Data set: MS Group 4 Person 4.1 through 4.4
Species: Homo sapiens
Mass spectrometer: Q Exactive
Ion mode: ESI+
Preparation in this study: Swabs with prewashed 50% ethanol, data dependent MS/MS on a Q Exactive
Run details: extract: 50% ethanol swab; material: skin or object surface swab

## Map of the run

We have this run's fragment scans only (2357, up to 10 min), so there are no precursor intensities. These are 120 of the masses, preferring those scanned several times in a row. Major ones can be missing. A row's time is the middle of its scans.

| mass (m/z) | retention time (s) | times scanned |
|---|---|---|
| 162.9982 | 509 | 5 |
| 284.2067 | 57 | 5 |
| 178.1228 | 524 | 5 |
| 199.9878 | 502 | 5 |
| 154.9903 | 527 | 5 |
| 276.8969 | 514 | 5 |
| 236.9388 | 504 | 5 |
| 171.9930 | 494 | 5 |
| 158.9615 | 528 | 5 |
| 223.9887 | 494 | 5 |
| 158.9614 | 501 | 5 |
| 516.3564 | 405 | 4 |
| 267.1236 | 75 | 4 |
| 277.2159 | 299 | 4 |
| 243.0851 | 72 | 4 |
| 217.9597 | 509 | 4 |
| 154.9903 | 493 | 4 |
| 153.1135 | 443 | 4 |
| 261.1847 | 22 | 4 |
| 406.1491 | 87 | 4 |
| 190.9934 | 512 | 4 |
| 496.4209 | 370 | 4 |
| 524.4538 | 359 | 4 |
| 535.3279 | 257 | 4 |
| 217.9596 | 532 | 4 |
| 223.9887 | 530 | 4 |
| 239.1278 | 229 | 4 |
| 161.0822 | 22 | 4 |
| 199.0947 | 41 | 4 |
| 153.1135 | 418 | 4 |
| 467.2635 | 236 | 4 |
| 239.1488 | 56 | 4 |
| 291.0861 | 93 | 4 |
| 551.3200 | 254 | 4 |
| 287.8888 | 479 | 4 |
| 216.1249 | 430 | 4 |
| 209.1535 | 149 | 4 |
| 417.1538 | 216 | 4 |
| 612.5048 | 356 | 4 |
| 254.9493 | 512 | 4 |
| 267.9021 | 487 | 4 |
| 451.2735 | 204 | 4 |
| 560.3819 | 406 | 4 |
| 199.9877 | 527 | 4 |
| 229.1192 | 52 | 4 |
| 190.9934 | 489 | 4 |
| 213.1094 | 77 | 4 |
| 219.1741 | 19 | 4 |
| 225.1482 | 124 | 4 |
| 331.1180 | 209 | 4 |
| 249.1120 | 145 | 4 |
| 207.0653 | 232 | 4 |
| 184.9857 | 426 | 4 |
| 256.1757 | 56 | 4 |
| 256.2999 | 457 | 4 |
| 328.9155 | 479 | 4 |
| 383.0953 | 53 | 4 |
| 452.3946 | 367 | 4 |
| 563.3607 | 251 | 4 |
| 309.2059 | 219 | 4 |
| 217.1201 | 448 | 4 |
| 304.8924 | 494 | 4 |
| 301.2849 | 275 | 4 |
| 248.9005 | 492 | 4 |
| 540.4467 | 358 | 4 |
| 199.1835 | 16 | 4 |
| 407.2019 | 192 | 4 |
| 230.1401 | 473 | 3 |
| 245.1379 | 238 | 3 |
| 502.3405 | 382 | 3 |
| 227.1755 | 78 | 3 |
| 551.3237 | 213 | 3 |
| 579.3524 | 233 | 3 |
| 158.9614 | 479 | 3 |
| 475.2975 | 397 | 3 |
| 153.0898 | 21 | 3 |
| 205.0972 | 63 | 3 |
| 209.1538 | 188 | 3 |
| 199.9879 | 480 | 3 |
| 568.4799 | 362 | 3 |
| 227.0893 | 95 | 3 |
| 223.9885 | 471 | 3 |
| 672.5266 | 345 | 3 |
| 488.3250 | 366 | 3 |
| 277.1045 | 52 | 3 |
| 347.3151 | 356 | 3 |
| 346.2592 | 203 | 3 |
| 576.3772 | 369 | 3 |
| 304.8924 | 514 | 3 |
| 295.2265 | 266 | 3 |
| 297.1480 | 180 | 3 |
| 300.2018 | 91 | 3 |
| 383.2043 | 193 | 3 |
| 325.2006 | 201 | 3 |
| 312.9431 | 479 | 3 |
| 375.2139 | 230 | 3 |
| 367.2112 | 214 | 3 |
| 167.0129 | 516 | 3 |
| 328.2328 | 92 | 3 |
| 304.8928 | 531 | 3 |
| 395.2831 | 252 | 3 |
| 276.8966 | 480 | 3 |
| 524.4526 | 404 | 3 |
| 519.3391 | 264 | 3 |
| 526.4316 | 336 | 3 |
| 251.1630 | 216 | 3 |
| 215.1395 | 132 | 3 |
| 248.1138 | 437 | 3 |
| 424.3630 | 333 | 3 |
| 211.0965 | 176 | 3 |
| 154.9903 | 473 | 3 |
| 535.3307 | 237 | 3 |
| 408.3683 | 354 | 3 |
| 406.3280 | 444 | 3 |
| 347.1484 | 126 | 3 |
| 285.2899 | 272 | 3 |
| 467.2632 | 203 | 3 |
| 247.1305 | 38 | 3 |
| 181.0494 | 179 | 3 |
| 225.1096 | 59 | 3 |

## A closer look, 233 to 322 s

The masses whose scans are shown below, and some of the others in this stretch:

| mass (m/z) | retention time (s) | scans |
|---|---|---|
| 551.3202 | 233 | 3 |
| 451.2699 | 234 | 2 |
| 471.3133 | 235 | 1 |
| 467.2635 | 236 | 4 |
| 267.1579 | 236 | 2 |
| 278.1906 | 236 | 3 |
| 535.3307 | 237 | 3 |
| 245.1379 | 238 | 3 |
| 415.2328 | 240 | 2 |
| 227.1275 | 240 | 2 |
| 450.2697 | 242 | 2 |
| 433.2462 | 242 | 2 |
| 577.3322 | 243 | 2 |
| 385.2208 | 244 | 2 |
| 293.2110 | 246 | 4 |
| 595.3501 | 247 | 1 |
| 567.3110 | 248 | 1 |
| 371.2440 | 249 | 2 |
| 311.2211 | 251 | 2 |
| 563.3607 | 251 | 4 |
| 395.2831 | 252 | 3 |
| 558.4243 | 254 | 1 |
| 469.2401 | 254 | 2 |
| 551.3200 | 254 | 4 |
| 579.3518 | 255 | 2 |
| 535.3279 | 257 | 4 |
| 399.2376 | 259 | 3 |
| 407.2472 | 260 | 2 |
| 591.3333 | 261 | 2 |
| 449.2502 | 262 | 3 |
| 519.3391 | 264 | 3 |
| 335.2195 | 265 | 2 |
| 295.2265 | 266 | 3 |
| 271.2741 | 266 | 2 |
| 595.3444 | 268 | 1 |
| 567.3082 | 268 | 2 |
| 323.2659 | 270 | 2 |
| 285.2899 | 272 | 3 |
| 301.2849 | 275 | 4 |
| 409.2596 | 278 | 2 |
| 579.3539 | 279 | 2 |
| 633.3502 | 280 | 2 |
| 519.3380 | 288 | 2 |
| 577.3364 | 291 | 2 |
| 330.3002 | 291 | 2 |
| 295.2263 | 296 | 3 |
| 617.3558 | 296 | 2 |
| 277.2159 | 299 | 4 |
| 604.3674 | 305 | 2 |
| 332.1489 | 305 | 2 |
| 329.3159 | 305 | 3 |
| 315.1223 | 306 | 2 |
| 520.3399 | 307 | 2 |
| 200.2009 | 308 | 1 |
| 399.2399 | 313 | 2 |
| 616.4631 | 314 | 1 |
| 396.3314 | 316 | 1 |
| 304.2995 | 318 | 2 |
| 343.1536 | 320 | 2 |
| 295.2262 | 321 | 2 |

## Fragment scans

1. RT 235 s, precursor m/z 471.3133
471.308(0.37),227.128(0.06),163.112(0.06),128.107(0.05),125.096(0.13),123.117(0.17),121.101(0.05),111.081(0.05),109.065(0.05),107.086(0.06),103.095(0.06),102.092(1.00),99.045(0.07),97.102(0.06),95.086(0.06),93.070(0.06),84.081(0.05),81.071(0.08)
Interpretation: Small ions: 125.096 C8H13O+, 123.117 C9H15+, 121.101 C9H13+, 111.081 C7H11O+, 107.086 C8H11+, 102.092 C5H12NO+, 99.045 C5H7O2+, 97.102 C7H13+, 95.086 C7H11+, 93.070 C7H9+, 84.081 C5H10N+, 81.071 C6H9+.

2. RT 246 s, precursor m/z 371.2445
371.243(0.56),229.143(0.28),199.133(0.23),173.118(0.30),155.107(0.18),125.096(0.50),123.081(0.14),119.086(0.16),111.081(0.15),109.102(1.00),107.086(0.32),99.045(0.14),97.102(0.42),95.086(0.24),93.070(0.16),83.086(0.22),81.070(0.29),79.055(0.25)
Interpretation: Small ions: 173.118 C9H17O3+, 125.096 C8H13O+, 123.081 C8H11O+, 119.086 C9H11+, 111.081 C7H11O+, 109.102 C8H13+, 107.086 C8H11+, 99.045 C5H7O2+, 97.102 C7H13+, 95.086 C7H11+, 93.070 C7H9+, 83.086 C6H11+, 81.070 C6H9+, 79.055 C6H7+. Candidate ion formulas, none certain: C20H35O6+, score 0.40. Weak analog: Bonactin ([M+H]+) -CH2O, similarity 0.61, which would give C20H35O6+.

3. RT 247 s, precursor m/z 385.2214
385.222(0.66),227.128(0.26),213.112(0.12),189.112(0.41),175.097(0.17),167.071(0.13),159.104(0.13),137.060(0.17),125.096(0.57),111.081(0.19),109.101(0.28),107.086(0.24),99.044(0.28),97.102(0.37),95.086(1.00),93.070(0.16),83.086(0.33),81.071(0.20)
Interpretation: Best ion formula, uncertain: C20H33O7+. This ion alone may not settle the call. Estimated probability 0.88.
Annotated peaks: 81.071 = C6H9+ | 83.086 = C6H11+ | 93.070 = C7H9+ | 95.086 = C7H11+ | 97.102 = C7H13+ | 99.044 = C5H7O2+ | 107.086 = C8H11+ | 109.101 = C8H13+ | 111.081 = C7H11O+ | 125.096 = C8H13O+ | 137.060 = C8H9O2+ | 167.071 = C9H11O3+ | 175.097 = C8H15O4+ | 189.112 = C9H17O4+ | 213.112 = C11H17O4+ | 227.128 = C12H19O4+ | 385.222 = precursor

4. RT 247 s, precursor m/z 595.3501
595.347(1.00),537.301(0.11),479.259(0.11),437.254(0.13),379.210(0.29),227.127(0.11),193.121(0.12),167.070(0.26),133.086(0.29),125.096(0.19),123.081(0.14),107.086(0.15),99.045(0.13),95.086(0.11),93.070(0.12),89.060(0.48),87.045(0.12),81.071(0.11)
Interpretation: Small ions: 123.081 C8H11O+, 107.086 C8H11+, 99.045 C5H7O2+, 95.086 C7H11+, 93.070 C7H9+, 89.060 C4H9O2+, 87.045 C4H7O2+, 81.071 C6H9+.

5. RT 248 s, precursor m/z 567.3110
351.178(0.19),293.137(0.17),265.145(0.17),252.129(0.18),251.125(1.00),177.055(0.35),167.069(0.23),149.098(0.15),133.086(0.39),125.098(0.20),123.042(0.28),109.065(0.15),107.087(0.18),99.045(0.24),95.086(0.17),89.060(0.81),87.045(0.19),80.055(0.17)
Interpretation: Small ions: 109.065 C7H9O+, 99.045 C5H7O2+, 95.086 C7H11+, 89.060 C4H9O2+, 87.045 C4H7O2+.

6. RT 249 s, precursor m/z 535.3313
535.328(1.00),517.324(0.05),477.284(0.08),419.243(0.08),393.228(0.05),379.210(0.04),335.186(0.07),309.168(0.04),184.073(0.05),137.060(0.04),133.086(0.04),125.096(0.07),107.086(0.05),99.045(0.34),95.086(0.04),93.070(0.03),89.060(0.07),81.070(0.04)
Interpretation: Small ions: 125.096 C8H13O+, 107.086 C8H11+, 99.045 C5H7O2+, 95.086 C7H11+, 93.070 C7H9+, 89.060 C4H9O2+, 81.070 C6H9+.

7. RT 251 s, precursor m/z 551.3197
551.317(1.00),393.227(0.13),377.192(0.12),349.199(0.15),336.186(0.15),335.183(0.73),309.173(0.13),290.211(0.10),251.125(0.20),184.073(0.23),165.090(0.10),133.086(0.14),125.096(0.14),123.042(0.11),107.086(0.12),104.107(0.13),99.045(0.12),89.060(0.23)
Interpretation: Small ions: 125.096 C8H13O+, 107.086 C8H11+, 104.107 C5H14NO+, 99.045 C5H7O2+, 89.060 C4H9O2+.

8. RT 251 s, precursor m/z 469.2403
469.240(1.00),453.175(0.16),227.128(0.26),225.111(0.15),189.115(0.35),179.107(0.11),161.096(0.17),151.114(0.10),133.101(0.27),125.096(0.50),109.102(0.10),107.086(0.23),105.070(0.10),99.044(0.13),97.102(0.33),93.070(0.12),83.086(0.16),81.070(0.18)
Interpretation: Best ion formula, uncertain: C22H38NaO9+.
Annotated peaks: 81.070 = C6H9+ | 83.086 = C6H11+ | 93.070 = C7H9+ | 97.102 = C7H13+ | 99.044 = C5H7O2+ | 105.070 = C8H9+ | 107.086 = C8H11+ | 109.102 = C8H13+ | 125.096 = C8H13O+ | 133.101 = C10H13+ | 161.096 = C11H13O+ | 179.107 = C11H15O2+ | 225.111 = C10H18NaO4+ | 227.128 = C12H19O4+ | 469.240 = precursor

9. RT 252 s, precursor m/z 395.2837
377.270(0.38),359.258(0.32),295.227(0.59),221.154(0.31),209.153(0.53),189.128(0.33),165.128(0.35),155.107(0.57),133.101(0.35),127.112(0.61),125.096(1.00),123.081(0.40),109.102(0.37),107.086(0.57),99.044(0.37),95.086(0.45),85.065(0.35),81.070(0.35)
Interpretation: Small ions: 155.107 C9H15O2+, 133.101 C10H13+, 127.112 C8H15O+, 125.096 C8H13O+, 123.081 C8H11O+, 109.102 C8H13+, 107.086 C8H11+, 99.044 C5H7O2+, 95.086 C7H11+, 85.065 C5H9O+, 81.070 C6H9+.

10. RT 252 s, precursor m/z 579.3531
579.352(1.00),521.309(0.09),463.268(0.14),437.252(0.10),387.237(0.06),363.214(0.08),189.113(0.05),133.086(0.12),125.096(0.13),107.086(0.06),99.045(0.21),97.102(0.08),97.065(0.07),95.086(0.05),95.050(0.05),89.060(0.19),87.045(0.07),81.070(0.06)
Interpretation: Best ion formula, uncertain: C32H51O9+. A better scan would help confirm this. Estimated probability 0.80.
Annotated peaks: 81.070 = C6H9+ | 87.045 = C4H7O2+ | 95.050 = C6H7O+ | 95.086 = C7H11+ | 97.065 = C6H9O+ | 97.102 = C7H13+ | 99.045 = C5H7O2+ | 107.086 = C8H11+ | 125.096 = C8H13O+ | 189.113 = C9H17O4+ | 387.237 = C20H35O7+ | 437.252 = C24H37O7+ | 463.268 = C26H39O7+ | 521.309 = C29H45O8+ (C3H6O lost) | 579.352 = precursor

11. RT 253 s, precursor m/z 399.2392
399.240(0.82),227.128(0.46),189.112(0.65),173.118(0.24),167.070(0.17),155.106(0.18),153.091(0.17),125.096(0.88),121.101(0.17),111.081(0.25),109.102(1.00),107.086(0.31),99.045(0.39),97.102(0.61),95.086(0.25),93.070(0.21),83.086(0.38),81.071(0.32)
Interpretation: Ion C21H35O7+, likely [M+H]+ of C21H34O7; structure open. Estimated probability 0.71.
Annotated peaks: 81.071 = C6H9+ | 83.086 = C6H11+ | 93.070 = C7H9+ | 95.086 = C7H11+ | 97.102 = C7H13+ | 99.045 = C5H7O2+ | 107.086 = C8H11+ | 109.102 = C8H13+ | 111.081 = C7H11O+ | 121.101 = C9H13+ | 125.096 = C8H13O+ | 153.091 = C9H13O2+ | 155.106 = C9H15O2+ | 167.070 = C9H11O3+ | 173.118 = C9H17O3+ | 189.112 = C9H17O4+ | 227.128 = C12H19O4+ | 399.240 = precursor

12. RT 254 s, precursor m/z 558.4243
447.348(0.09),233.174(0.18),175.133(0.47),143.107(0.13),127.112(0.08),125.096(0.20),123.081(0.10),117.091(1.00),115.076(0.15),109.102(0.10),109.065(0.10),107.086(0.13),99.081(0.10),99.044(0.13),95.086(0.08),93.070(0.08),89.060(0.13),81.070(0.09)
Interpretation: Likely PPG (9), CC(O)COC(C)COC(C)COC(C)COC(C)COC(C)COC(C)COC(C)COC(C)CO (C27H56O10, [M+NH4]+). Estimated probability 0.81.
Annotated peaks: 81.070 = C6H9+ | 89.060 = C4H9O2+ | 93.070 = C7H9+ | 95.086 = C7H11+ | 99.044 = C5H7O2+ | 99.081 = C6H11O+ | 107.086 = C8H11+ | 109.065 = C7H9O+ | 109.102 = C8H13+ | 115.076 = C6H11O2+ | 117.091 = C6H13O2+ | 123.081 = C8H11O+ | 125.096 = C8H13O+ | 127.112 = C8H15O+ | 143.107 = C8H15O2+ | 175.133 = C9H19O3+ | 233.174 = C12H25O4+
Structure candidates for C27H56O10 [M+NH4]+, most likely first: PPG (9), CC(O)COC(C)COC(C)COC(C)COC(C)COC(C)COC(C)COC(C)COC(C)CO (81%) | not listed (19%)

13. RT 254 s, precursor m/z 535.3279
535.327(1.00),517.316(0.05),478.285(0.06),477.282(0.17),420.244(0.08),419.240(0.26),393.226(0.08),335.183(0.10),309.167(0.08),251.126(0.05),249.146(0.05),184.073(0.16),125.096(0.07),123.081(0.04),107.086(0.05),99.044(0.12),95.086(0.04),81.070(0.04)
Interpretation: Mass differences fit H2O to 517.316. Small ions: 125.096 C8H13O+, 123.081 C8H11O+, 107.086 C8H11+, 99.044 C5H7O2+, 95.086 C7H11+, 81.070 C6H9+.

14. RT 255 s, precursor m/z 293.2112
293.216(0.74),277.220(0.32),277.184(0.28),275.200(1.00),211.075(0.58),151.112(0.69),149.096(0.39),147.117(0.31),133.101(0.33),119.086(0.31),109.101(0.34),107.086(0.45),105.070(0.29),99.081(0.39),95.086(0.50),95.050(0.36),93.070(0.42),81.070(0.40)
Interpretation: Mass differences fit H2O to 275.200. Small ions: 147.117 C11H15+, 133.101 C10H13+, 119.086 C9H11+, 109.101 C8H13+, 107.086 C8H11+, 105.070 C8H9+, 99.081 C6H11O+, 95.086 C7H11+, 95.050 C6H7O+, 93.070 C7H9+, 81.070 C6H9+.

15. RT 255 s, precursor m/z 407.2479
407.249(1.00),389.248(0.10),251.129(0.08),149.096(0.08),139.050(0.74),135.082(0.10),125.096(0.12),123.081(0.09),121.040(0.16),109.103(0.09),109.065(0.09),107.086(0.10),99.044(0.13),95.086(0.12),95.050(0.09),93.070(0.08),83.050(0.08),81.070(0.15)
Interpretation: Small ions: 139.050 C6H7N2O2+, 109.065 C7H9O+, 107.086 C8H11+, 99.044 C5H7O2+, 95.086 C7H11+, 95.050 C6H7O+, 93.070 C7H9+, 83.050 C5H7O+, 81.070 C6H9+.

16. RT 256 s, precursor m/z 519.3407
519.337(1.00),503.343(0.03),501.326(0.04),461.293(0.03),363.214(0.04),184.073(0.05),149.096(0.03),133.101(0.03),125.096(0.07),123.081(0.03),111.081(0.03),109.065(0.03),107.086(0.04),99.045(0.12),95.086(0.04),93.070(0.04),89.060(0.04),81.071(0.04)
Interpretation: Small ions: 133.101 C10H13+, 125.096 C8H13O+, 123.081 C8H11O+, 111.081 C7H11O+, 109.065 C7H9O+, 107.086 C8H11+, 99.045 C5H7O2+, 95.086 C7H11+, 93.070 C7H9+, 89.060 C4H9O2+, 81.071 C6H9+.

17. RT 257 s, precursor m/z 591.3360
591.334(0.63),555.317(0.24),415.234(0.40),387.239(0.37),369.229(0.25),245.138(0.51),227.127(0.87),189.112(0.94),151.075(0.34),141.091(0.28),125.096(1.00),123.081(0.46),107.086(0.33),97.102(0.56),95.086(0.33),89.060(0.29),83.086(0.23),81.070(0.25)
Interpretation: Mass differences fit 2 H2O to 555.317. Candidate ion formulas, none certain: C29H51O12+, score 0.53. If right, neutral C29H50O12, [M+H]+. If C29H51O12+: assigned product ions: 555.317 C29H47O10+, 415.234 C21H35O8+, 387.239 C20H35O7+, 369.229 C20H33O6+, 245.138 C12H21O5+, 227.127 C12H19O4+, 189.112 C9H17O4+, 151.075 C9H11O2+, 141.091 C8H13O2+, 125.096 C8H13O+, 123.081 C8H11O+, 107.086 C8H11+, 97.102 C7H13+, 95.086 C7H11+, 89.060 C4H9O2+, 83.086 C6H11+, 81.070 C6H9+.

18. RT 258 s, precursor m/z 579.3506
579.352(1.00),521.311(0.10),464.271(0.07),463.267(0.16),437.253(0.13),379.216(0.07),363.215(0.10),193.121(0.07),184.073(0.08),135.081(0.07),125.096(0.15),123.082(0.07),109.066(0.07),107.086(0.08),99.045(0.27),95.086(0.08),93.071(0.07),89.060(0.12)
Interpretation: Appears at about the same time as scan 12, and together they fit one molecule, C27H56O10, as [M+NH4]+ there and [M+K]+ here. From this scan alone: Best ion formula, uncertain: C32H51O9+. A better scan would help confirm this.

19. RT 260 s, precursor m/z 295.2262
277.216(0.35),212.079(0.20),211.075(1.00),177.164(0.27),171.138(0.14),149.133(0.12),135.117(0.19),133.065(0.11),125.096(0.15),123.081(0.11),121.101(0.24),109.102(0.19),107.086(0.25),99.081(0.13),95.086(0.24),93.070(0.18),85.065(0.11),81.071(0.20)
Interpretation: Ion C18H31O3+, likely [M+H]+ of C18H30O3; structure open. Estimated probability 0.95.
Annotated peaks: 81.071 = C6H9+ | 85.065 = C5H9O+ | 93.070 = C7H9+ | 95.086 = C7H11+ | 99.081 = C6H11O+ | 107.086 = C8H11+ | 109.102 = C8H13+ | 121.101 = C9H13+ | 123.081 = C8H11O+ | 125.096 = C8H13O+ | 133.065 = C9H9O+ | 135.117 = C10H15+ | 149.133 = C11H17+ | 171.138 = C10H19O2+ | 177.164 = C13H21+ | 277.216 = C18H29O2+ (H2O lost)

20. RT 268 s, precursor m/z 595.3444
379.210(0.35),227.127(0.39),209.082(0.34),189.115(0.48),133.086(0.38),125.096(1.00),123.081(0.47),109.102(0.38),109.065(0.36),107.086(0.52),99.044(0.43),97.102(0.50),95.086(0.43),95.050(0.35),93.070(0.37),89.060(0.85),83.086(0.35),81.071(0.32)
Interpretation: Best ion formula, uncertain: C27H51N2O12+. This ion alone may not settle the call. Estimated probability 0.75.
Annotated peaks: 83.086 = C6H11+ | 89.060 = C4H9O2+ | 93.070 = C7H9+ | 95.050 = C6H7O+ | 95.086 = C7H11+ | 97.102 = C7H13+ | 99.044 = C5H7O2+ | 107.086 = C8H11+ | 109.065 = C7H9O+ | 109.102 = C8H13+ | 123.081 = C8H11O+ | 125.096 = C8H13O+ | 133.086 = C6H13O3+ | 189.115 = C12H15NO+• | 209.082 = C11H13O4+ | 227.127 = C12H19O4+ | 379.210 = C16H31N2O8+

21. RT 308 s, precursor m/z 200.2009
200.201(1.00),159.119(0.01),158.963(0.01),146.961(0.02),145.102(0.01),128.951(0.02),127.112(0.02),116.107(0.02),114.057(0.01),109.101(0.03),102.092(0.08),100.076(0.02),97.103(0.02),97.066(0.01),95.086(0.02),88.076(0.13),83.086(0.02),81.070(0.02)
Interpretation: [M+H]+ of C12H25NO; probably Dodecanamide, CCCCCCCCCCCC(N)=O or a near isomer. Estimated probability 0.73.
Annotated peaks: 81.070 = C6H9+ | 83.086 = C6H11+ | 88.076 = C4H10NO+ | 95.086 = C7H11+ | 97.066 = C6H9O+ | 100.076 = C5H10NO+ | 102.092 = C5H12NO+ (C7H14 lost) | 109.101 = C8H13+ | 116.107 = C6H14NO+ (C6H12 lost) | 127.112 = C8H15O+ (C4H11N lost) | 200.201 = precursor

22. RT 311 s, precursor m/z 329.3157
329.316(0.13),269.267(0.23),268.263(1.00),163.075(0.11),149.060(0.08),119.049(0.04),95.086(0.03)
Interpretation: Ion C19H41N2O2+, likely [M+H]+ of C19H40N2O2; structure open. Estimated probability 0.77.
Annotated peaks: 268.263 = C17H34NO+ (C2H7NO lost) | 329.316 = precursor
Structure candidates for C19H40N2O2 [M+H]+, most likely first: N,N-dimethyl-3-(tetradecanoylamino)propan-1-amine oxide, CCCCCCCCCCCCCC(=O)NCCC[N+](C)(C)[O-] (29%) | not listed (71%)

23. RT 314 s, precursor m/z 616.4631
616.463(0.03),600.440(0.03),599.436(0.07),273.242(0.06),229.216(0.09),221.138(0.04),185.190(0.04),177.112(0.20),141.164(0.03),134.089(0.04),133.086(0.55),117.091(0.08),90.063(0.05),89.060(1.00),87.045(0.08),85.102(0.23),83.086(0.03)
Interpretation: [M+NH4]+ of C30H62O11; a weak lead is CCCCCCCCCCOCCOCCOCCOCCOCCOCCOCCOCCOCCOCCO or something close to it. Estimated probability 0.52. Class: Organooxygen compounds.
Annotated peaks: 85.102 = C6H13+ | 87.045 = C4H7O2+ | 89.060 = C4H9O2+ | 117.091 = C6H13O2+ | 133.086 = C6H13O3+ | 177.112 = C8H17O4+ | 221.138 = C10H21O5+ | 229.216 = C14H29O2+ | 273.242 = C16H33O3+ | 599.436 = C30H63O11+ (NH3 lost) | 616.463 = precursor
Structure candidates for C30H62O11 [M+NH4]+, most likely first: CCCCCCCCCCOCCOCCOCCOCCOCCOCCOCCOCCOCCOCCO (42%) | not listed (58%)

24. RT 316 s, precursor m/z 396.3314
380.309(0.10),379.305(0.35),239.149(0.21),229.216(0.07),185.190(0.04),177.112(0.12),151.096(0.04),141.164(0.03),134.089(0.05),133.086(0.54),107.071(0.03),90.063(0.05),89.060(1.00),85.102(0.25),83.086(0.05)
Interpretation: [M+NH4]+ of C20H42O6; a weak lead is 2-[2-[2-[2-(2-decoxyethoxy)ethoxy]ethoxy]ethoxy]ethanol, CCCCCCCCCCOCCOCCOCCOCCOCCO or something close to it. Estimated probability 0.51. Class: Organooxygen compounds.
Annotated peaks: 83.086 = C6H11+ | 85.102 = C6H13+ | 89.060 = C4H9O2+ | 133.086 = C6H13O3+ | 151.096 = C6H15O4+ | 177.112 = C8H17O4+ | 239.149 = C10H23O6+ | 379.305 = C20H43O6+ (NH3 lost)

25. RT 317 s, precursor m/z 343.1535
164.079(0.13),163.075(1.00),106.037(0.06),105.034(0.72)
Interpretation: Tentatively Di(propylene glycol) dibenzoate, CC(COCC(C)OC(=O)c1ccccc1)OC(=O)c1ccccc1 (C20H22O5, [M+H]+). Estimated probability 0.61. Class: Benzene and substituted derivatives.
Annotated peaks: 105.034 = C7H5O+ | 163.075 = C10H11O2+
Structure candidates for C20H22O5 [M+H]+, most likely first: Di(propylene glycol) dibenzoate, CC(COCC(C)OC(=O)c1ccccc1)OC(=O)c1ccccc1 (61%) | 2-(2-benzoyloxypropoxy)propyl benzoate, CC(COC(=O)c1ccccc1)OCC(C)OC(=O)c1ccccc1 (11%) | 3-(3-benzoyloxypropoxy)propyl benzoate, O=C(OCCCOCCCOC(=O)c1ccccc1)c1ccccc1 (10%) | 2-(1-benzoyloxypropan-2-yloxy)propyl benzoate, CC(COC(=O)c1ccccc1)OC(C)COC(=O)c1ccccc1 (9%) | not listed (9%)

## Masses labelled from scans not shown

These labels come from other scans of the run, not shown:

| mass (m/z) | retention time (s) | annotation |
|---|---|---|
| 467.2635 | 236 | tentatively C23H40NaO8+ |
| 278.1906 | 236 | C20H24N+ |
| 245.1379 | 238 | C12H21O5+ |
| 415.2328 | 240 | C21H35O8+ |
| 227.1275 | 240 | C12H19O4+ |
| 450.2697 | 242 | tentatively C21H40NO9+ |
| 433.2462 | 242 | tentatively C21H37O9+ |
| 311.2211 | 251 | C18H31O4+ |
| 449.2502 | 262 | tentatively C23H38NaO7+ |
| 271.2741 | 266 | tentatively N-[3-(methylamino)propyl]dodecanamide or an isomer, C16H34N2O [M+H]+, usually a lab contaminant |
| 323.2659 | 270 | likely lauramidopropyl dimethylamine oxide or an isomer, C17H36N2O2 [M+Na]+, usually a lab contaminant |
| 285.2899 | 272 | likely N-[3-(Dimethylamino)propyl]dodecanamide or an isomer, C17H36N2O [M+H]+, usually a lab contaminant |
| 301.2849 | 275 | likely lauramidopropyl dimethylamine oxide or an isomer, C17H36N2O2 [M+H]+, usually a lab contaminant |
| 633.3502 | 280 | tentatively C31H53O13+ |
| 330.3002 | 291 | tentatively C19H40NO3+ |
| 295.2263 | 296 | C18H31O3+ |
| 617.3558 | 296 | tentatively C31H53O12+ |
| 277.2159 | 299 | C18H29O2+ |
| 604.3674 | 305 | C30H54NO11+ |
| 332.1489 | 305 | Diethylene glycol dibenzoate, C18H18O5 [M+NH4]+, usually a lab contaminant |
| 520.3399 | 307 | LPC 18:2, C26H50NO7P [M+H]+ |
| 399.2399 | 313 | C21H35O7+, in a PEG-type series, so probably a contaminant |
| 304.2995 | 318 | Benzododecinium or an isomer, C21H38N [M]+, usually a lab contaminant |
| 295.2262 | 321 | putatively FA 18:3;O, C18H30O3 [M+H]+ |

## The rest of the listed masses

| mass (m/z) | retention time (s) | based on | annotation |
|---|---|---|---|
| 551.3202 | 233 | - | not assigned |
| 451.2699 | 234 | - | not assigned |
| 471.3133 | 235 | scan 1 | not assigned |
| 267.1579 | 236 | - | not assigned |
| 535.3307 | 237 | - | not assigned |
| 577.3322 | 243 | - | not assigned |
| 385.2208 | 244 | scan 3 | tentatively C20H33O7+ |
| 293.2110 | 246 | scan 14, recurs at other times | not assigned (perhaps background, or a peak's tail) |
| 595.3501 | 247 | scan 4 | not assigned |
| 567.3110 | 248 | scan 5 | not assigned |
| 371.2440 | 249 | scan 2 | not assigned |
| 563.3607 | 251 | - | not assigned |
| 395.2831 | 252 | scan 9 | not assigned |
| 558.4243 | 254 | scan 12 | likely PPG (9), C27H56O10 [M+NH4]+, usually a lab contaminant |
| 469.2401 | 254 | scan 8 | tentatively C22H38NaO9+ |
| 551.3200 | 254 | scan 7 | not assigned |
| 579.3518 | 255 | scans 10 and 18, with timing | tentatively C32H51O9+, though it may just be [M+K]+ of the molecule that gives 558.4243 (likely PPG (9)), usually a lab contaminant |
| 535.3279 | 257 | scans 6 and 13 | not assigned |
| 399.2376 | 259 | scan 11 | probably C21H34O7 [M+H]+ |
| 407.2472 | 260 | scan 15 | not assigned |
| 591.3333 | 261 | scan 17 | not assigned |
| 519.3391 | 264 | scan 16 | not assigned |
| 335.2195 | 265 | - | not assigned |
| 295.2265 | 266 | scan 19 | probably C18H30O3 [M+H]+ |
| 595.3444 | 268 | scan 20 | tentatively C27H51N2O12+ |
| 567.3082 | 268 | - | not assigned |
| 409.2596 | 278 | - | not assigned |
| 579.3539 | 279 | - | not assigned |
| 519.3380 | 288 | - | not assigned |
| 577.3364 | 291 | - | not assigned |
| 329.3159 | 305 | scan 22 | probably C19H40N2O2 [M+H]+ |
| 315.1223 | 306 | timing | probably [M+H]+ of the molecule that gives 332.1489 (Diethylene glycol dibenzoate), usually a lab contaminant |
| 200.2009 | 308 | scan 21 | likely Dodecanamide or an isomer, C12H25NO [M+H]+, usually a lab contaminant |
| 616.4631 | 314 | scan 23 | tentatively CCCCCCCCCCOCCOCCOCCOCCOCCOCCOCCOCCOCCOCCO or an isomer, C30H62O11 [M+NH4]+, usually a lab contaminant |
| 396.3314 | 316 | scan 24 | tentatively 2-[2-[2-[2-(2-decoxyethoxy)ethoxy]ethoxy]ethoxy]ethanol or an isomer, C20H42O6 [M+NH4]+, usually a lab contaminant |
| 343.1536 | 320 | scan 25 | tentatively Di(propylene glycol) dibenzoate, C20H22O5 [M+H]+, usually a lab contaminant |

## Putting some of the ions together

- At 305 s, 2 masses probably come from one molecule, Diethylene glycol dibenzoate (C18H18O5), usually a lab contaminant: 332.1489 [M+NH4]+ and 315.1223 [M+H]+.